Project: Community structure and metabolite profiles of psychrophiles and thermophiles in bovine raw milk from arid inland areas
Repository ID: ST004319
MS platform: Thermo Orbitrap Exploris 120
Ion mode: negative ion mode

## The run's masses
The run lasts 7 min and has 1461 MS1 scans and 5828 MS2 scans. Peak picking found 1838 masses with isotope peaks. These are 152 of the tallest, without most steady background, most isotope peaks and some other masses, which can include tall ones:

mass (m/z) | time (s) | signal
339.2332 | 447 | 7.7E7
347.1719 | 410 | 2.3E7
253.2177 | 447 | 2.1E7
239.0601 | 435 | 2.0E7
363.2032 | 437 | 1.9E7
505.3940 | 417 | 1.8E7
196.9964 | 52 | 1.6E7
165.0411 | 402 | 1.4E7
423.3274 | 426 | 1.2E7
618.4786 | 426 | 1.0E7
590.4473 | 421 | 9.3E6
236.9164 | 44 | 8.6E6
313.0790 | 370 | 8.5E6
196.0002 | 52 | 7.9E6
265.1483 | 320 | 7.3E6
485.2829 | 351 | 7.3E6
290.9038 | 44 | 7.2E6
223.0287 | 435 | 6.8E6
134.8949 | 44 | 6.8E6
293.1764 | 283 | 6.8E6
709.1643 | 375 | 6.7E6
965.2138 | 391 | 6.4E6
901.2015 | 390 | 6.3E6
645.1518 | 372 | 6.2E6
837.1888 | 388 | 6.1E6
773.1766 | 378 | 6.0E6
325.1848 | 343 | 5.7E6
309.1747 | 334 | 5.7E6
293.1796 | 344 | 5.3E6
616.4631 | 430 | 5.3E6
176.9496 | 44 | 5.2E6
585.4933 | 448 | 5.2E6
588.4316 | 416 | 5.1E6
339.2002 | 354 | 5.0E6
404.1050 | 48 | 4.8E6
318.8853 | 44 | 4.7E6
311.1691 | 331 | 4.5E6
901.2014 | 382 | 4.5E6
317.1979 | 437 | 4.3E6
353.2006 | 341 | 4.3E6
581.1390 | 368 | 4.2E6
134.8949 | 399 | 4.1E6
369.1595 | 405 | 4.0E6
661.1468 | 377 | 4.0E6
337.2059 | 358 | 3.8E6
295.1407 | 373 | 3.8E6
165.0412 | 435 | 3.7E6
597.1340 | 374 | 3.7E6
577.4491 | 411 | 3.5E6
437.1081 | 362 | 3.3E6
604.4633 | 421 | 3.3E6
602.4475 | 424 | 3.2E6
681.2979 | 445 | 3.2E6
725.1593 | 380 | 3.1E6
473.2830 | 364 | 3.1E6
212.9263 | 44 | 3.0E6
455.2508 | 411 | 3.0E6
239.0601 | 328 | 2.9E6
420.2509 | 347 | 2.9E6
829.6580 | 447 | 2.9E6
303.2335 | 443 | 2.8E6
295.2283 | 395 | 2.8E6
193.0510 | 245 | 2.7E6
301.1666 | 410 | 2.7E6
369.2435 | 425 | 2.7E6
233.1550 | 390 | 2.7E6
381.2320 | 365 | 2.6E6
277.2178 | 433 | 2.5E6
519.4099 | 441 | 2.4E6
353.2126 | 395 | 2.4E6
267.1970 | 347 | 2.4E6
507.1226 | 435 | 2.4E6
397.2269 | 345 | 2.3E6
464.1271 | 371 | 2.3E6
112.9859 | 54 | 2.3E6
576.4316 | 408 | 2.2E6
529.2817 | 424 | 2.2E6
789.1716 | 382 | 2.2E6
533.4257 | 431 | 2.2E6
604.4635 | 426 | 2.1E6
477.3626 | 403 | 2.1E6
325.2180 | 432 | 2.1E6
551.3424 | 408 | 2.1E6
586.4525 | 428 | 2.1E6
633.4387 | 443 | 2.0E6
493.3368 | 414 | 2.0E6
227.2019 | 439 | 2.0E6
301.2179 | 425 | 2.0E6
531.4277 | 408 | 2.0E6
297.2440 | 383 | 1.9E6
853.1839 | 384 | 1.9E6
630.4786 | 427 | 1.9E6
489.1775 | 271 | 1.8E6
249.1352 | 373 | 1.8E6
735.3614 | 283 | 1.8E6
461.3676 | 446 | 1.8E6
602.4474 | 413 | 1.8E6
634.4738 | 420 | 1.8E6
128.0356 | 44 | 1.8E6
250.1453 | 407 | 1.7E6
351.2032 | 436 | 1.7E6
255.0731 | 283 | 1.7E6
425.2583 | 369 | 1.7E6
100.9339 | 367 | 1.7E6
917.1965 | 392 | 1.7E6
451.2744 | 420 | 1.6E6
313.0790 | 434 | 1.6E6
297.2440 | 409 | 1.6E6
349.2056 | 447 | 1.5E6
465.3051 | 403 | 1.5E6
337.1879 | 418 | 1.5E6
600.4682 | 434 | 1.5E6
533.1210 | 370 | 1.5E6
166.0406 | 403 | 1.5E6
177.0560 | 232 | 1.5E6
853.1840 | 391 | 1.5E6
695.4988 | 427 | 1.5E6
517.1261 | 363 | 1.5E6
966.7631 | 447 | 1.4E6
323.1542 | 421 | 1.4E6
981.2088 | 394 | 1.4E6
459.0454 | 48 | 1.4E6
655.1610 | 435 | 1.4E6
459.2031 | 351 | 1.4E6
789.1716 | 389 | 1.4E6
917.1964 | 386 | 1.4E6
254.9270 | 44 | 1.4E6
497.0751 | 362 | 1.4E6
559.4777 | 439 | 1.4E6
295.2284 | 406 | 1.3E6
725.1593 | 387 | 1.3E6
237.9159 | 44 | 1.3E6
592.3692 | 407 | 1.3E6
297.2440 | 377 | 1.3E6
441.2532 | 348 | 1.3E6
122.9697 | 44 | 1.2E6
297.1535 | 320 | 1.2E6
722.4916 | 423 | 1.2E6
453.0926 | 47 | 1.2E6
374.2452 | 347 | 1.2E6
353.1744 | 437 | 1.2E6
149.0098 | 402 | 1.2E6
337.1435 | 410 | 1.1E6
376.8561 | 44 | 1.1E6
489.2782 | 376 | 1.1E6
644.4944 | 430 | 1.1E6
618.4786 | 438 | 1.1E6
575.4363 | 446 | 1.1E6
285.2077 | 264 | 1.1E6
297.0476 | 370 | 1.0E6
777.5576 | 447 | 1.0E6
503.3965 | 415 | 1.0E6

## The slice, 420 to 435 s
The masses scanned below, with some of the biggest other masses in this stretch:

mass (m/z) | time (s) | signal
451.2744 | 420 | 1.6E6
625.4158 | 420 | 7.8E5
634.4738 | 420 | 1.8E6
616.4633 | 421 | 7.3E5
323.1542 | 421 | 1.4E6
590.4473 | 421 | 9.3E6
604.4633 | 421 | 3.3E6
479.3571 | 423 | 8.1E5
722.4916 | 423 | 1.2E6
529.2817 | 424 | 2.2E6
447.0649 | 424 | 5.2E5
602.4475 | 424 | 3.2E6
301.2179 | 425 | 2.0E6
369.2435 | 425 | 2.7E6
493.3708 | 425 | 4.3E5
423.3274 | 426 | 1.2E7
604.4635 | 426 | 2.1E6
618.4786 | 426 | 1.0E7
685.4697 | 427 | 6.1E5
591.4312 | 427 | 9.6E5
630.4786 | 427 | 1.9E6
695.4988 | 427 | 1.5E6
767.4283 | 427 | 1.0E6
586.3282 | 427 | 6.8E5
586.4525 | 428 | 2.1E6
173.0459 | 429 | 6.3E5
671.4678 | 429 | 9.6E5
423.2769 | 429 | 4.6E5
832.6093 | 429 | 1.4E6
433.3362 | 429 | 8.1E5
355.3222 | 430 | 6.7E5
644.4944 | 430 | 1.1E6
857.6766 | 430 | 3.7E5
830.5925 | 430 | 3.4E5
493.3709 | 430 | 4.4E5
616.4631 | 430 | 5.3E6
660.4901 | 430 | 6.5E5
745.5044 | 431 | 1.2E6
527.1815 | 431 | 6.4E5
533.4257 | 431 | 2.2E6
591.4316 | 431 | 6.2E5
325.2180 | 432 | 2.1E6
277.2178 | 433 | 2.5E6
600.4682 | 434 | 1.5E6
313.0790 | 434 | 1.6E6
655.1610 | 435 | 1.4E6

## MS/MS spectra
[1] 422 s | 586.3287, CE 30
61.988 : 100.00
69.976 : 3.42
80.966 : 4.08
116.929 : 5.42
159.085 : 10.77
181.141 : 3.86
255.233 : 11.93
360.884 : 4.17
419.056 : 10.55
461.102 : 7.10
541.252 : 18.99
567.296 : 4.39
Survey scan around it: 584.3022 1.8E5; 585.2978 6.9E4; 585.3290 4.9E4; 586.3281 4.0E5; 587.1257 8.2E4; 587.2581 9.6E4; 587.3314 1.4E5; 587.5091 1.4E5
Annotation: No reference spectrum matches. Formula: undetermined.

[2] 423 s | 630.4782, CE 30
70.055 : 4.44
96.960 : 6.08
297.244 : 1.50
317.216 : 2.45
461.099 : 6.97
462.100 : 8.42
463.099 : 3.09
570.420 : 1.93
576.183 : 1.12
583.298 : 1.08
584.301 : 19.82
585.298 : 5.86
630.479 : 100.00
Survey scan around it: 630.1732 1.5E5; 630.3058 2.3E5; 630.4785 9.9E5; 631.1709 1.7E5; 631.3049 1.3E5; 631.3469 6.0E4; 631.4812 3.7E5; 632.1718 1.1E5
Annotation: Tentative composition C35H68NO6S-.

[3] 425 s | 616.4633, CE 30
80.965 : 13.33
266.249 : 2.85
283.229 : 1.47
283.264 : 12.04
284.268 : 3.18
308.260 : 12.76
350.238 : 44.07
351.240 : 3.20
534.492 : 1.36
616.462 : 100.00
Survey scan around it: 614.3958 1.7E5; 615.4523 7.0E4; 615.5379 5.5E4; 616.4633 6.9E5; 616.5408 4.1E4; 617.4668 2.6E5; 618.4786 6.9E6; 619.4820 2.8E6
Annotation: Ion C34H66NO6S-, likely [M-H]- of C34H67NO6S; structure open. Likely class: Fatty Acyls.
Assigned peaks: 616.462: precursor; 350.238: C17H36NO4S-; 308.260: C19H34NO2-; 283.264: C18H35O2-; 266.249: C17H32NO-; 80.965: HO3S-
Possible structures for C34H67NO6S [M-H]- (probability): CC(C)CCCCCCCC=CCCC(O)CC(=O)NC(CS(=O)(=O)O)C(O)CCCCCCCCCCCC(C)C, p=6%; CCCCCCCCCC=CCCCCC(O)C(=O)NC(CS(=O)(=O)O)C(O)CCCCCCCCCCCCCC (in silico), p=4%; none of these, p=90%

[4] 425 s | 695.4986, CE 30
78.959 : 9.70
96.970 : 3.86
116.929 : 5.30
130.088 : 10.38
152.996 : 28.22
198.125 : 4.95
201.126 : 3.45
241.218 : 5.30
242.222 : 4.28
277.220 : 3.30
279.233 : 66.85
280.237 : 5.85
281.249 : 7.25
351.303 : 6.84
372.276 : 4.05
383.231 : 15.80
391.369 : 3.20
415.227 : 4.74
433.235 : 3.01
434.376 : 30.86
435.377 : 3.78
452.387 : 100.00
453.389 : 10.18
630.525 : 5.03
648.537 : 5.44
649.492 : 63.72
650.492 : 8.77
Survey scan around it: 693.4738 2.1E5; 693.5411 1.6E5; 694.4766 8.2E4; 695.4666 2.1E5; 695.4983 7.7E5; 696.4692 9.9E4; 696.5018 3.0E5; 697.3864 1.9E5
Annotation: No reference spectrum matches. Formula: undetermined. Mass differences fit CH2O2 to 649.492.

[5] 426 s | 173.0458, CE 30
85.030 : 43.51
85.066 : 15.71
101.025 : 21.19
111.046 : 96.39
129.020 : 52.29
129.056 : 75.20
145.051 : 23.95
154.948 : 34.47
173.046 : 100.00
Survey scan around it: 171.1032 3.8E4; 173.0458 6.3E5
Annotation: Ion C7H9O5-, likely [M-H]- of C7H10O5; structure open.
Assigned peaks: 173.046: precursor; 145.051: C6H9O4- loss of CO; 129.056: C6H9O3- loss of CO2; 129.020: C5H5O4- loss of C2H4O; 111.046: C6H7O2- loss of CH2O3; 101.025: C4H5O3- loss of C3H4O2; 85.066: C5H9O- loss of C2O4; 85.030: C4H5O2- loss of C3H4O3
Possible structures for C7H10O5 [M-H]- (probability): 2-Oxoheptanedioic acid, O=C(O)CCCCC(=O)C(=O)O, p=30%; C=C(C(=O)O)C(O)CCC(=O)O (in silico), p=5%; 2-(2-oxoethyl)pentanedioic acid, O=CCC(CCC(=O)O)C(=O)O, p=4%; O=C(O)CCC1OC(=O)CC1O (in silico), p=3%; none of these, p=58%

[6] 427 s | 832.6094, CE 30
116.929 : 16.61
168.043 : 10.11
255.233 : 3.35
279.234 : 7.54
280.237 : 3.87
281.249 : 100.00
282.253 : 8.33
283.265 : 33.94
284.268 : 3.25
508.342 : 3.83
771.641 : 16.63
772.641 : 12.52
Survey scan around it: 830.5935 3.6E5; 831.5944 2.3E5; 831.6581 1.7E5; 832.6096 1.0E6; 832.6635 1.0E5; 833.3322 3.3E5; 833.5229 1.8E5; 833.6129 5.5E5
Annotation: [M+HCOO]- of PC 36:1, C44H86NO8P.
Assigned peaks: 283.265: C18H35O2-; 281.249: C18H33O2-; 279.234: C18H31O2-; 168.043: C4H11NO4P-

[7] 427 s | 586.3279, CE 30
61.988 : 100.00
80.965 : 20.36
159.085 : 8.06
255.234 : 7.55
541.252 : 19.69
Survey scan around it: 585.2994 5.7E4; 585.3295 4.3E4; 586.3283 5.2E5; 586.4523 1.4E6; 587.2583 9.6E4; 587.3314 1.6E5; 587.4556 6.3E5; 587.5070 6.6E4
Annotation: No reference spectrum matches. Candidate ion formulas, none certain: C26H52NO11S- 0.08. The spectrum may be mixed.

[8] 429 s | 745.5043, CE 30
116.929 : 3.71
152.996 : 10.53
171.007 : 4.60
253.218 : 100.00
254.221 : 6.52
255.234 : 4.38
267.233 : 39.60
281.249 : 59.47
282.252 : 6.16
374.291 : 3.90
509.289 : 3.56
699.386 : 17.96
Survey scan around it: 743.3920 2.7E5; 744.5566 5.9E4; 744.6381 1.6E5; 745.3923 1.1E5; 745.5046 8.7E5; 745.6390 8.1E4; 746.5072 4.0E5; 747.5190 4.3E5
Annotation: [M-H]- of PG 34:2, C40H75O10P (rule-based lipid annotation).
Assigned peaks: 281.249: C18H33O2-; 267.233: C17H31O2-; 255.234: C16H31O2-; 253.218: C16H29O2-; 171.007: C3H8O6P-; 152.996: C3H6O5P-

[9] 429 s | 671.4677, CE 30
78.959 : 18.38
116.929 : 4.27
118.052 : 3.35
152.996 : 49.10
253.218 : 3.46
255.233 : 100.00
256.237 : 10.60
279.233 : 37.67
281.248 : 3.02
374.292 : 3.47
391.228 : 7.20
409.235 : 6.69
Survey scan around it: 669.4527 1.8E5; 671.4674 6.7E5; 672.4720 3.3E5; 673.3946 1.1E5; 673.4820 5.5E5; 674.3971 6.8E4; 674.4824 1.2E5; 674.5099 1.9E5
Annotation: Lipid: PA 16:0_18:2 (C37H69O8P, [M-H]-).
Assigned peaks: 409.235: C19H38O7P-; 391.228: C19H36O6P-; 279.233: C18H31O2-; 255.233: C16H31O2-; 152.996: C3H6O5P-; 78.959: O3P-

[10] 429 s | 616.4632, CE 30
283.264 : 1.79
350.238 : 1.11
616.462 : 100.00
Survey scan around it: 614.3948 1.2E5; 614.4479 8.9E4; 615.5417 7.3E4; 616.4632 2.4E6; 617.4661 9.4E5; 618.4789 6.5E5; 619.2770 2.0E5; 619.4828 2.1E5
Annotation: Ion C34H66NO6S-, likely [M-H]- of C34H67NO6S; structure open. Likely class: Fatty Acyls. This scan alone may not settle the call.
Assigned peaks: 616.462: precursor; 350.238: C17H36NO4S-; 283.264: C18H35O2-
Possible structures for C34H67NO6S [M-H]- (probability): Flavocristamide A, CC(C)CCCCCCCCCC=CC(O)C(CS(=O)(=O)O)NC(=O)CC(O)CCCCCCCCCCCC(C)C, p=35%; CCCCCCCCCCCCC=CC(O)C(CS(=O)(=O)O)NC(=O)C(O)CCCCCCCCCCCCCCC, p=5%; none of these, p=60%

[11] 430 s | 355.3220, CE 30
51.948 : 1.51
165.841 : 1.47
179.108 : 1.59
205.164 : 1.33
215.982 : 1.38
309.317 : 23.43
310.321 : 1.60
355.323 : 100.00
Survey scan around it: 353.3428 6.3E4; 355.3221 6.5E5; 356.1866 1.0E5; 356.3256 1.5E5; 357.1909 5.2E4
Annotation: Ion formula C22H43O3-; adduct and structure open. Likely class: Fatty Acyls.
Assigned peaks: 355.323: precursor; 309.317: C21H41O- loss of CH2O2

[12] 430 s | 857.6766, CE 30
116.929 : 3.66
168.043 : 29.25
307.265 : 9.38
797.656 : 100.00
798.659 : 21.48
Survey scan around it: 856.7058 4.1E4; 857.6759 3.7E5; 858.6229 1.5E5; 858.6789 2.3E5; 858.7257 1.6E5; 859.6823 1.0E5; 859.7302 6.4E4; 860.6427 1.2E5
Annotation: Level 3: SM 42:2;O2 | C47H93N2O6P | [M+HCOO]-.
Assigned peaks: 797.656: C46H90N2O6P- loss of C2H4O2; 307.265: C20H35O2-; 168.043: C4H11NO4P-

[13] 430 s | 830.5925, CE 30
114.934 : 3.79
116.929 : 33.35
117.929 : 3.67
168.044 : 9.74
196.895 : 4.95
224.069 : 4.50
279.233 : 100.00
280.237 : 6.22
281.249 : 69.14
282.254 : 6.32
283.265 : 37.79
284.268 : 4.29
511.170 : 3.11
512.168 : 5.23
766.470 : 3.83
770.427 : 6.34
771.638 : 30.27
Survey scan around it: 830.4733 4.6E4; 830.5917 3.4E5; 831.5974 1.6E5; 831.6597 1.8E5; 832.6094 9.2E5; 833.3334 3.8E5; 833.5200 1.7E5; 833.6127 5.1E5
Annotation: Ion C45H85NO10P-, likely [M+HCOO]- of C44H84NO8P; structure open. Likely class: Glycerophospholipids.
Assigned peaks: 283.265: C18H35O2-; 281.249: C18H33O2-; 279.233: C18H31O2-; 224.069: C7H15NO5P-; 168.044: C4H11NO4P-

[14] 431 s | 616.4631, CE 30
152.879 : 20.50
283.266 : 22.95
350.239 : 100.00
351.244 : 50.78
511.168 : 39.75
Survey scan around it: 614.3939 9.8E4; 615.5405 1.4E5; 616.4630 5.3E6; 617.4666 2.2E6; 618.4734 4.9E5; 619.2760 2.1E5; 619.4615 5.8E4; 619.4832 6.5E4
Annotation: Ion C34H66NO6S-, likely [M-H]- of C34H67NO6S; structure open. Likely class: Fatty Acyls. This scan alone may not settle the call.
Assigned peaks: 350.239: C17H36NO4S-; 283.266: C18H35O2-

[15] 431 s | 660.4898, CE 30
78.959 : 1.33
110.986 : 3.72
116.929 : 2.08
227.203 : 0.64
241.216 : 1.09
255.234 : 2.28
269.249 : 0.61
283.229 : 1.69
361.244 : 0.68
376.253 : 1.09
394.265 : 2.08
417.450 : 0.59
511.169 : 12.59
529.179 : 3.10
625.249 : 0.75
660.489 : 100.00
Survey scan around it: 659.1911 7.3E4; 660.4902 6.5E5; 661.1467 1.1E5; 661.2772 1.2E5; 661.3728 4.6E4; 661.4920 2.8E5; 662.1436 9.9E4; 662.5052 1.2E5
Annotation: Tentative composition C36H70NO7S-. This ion alone may not settle the call.

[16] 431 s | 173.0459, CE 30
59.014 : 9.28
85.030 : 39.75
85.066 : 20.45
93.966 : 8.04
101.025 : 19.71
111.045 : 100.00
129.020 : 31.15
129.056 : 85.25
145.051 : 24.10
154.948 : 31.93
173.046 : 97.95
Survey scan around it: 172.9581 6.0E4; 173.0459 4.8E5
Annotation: Ion C7H9O5-, likely [M-H]- of C7H10O5; structure open.
Assigned peaks: 173.046: precursor; 145.051: C6H9O4- loss of CO; 129.056: C6H9O3- loss of CO2; 129.020: C5H5O4- loss of C2H4O; 111.045: C6H7O2- loss of CH2O3; 101.025: C4H5O3- loss of C3H4O2; 85.066: C5H9O- loss of C2O4; 85.030: C4H5O2- loss of C3H4O3; 59.014: C2H3O2-
Possible structures for C7H10O5 [M-H]- (probability): 2-Oxoheptanedioic acid, O=C(O)CCCCC(=O)C(=O)O, p=30%; C=C(C(=O)O)C(O)CCC(=O)O (in silico), p=5%; 2-(2-oxoethyl)pentanedioic acid, O=CCC(CCC(=O)O)C(=O)O, p=4%; O=C(O)CCC1OC(=O)CC1O (in silico), p=3%; none of these, p=58%

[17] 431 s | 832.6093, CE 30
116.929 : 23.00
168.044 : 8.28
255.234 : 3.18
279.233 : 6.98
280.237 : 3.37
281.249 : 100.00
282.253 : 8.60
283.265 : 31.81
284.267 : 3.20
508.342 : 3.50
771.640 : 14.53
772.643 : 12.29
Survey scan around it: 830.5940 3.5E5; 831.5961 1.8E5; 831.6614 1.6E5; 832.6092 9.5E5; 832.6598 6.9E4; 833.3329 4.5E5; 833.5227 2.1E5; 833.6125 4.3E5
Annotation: [M+HCOO]- of PC 36:1, C44H86NO8P.
Assigned peaks: 283.265: C18H35O2-; 281.249: C18H33O2-; 279.233: C18H31O2-; 168.044: C4H11NO4P-

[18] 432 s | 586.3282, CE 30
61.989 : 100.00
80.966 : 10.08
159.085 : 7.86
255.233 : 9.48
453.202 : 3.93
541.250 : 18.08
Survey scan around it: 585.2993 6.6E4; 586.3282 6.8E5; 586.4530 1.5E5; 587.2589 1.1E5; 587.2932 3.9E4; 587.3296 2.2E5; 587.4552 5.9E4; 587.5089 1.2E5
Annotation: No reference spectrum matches. Candidate ion formulas, none certain: C26H52NO11S- 0.13.

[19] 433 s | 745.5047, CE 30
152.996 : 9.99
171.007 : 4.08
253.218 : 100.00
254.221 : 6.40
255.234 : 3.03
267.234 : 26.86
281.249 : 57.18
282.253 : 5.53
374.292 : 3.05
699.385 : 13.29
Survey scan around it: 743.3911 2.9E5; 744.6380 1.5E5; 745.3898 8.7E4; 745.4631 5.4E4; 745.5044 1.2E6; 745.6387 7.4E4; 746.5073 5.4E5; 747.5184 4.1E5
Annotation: Lipid: PG 34:2 (C40H75O10P, [M-H]-).
Assigned peaks: 281.249: C18H33O2-; 267.234: C17H31O2-; 253.218: C16H29O2-; 171.007: C3H8O6P-; 152.996: C3H6O5P-

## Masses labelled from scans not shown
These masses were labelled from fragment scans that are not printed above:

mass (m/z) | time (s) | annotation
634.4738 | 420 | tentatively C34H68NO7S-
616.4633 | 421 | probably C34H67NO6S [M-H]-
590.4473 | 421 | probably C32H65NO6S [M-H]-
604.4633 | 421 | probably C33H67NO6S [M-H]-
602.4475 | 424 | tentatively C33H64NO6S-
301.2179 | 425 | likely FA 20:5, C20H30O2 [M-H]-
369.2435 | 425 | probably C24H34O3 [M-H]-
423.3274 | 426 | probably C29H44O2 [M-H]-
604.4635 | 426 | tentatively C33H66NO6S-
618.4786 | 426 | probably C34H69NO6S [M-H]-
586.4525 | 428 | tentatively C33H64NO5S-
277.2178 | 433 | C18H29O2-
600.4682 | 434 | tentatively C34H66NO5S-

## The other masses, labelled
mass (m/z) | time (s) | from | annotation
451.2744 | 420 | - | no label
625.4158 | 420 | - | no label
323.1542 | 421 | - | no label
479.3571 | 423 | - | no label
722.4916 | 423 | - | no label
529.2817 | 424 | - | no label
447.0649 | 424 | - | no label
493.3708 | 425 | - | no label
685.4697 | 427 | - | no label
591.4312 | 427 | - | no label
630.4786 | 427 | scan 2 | tentatively C35H68NO6S-
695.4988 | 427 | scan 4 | no label
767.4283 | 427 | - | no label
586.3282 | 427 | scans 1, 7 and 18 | no label
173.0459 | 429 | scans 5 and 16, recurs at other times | probably C7H10O5 [M-H]- (perhaps background, or a peak's tail)
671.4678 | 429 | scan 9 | PA 16:0_18:2, C37H69O8P [M-H]-
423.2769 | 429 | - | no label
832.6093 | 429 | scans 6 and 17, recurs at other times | PC 36:1, C44H86NO8P [M+HCOO]- (perhaps background, or a peak's tail)
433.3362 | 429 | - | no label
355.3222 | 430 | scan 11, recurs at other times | C22H43O3- (perhaps background, or a peak's tail)
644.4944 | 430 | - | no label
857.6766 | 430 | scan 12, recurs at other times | SM 42:2;O2, C47H93N2O6P [M+HCOO]- (perhaps background, or a peak's tail)
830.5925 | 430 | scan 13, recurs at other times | probably C44H84NO8P [M+HCOO]- (perhaps background, or a peak's tail)
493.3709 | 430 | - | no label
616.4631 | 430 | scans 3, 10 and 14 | probably C34H67NO6S [M-H]-
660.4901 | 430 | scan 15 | tentatively C36H70NO7S-
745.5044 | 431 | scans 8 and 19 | PG 34:2 or its isomer BMP, C40H75O10P [M-H]-
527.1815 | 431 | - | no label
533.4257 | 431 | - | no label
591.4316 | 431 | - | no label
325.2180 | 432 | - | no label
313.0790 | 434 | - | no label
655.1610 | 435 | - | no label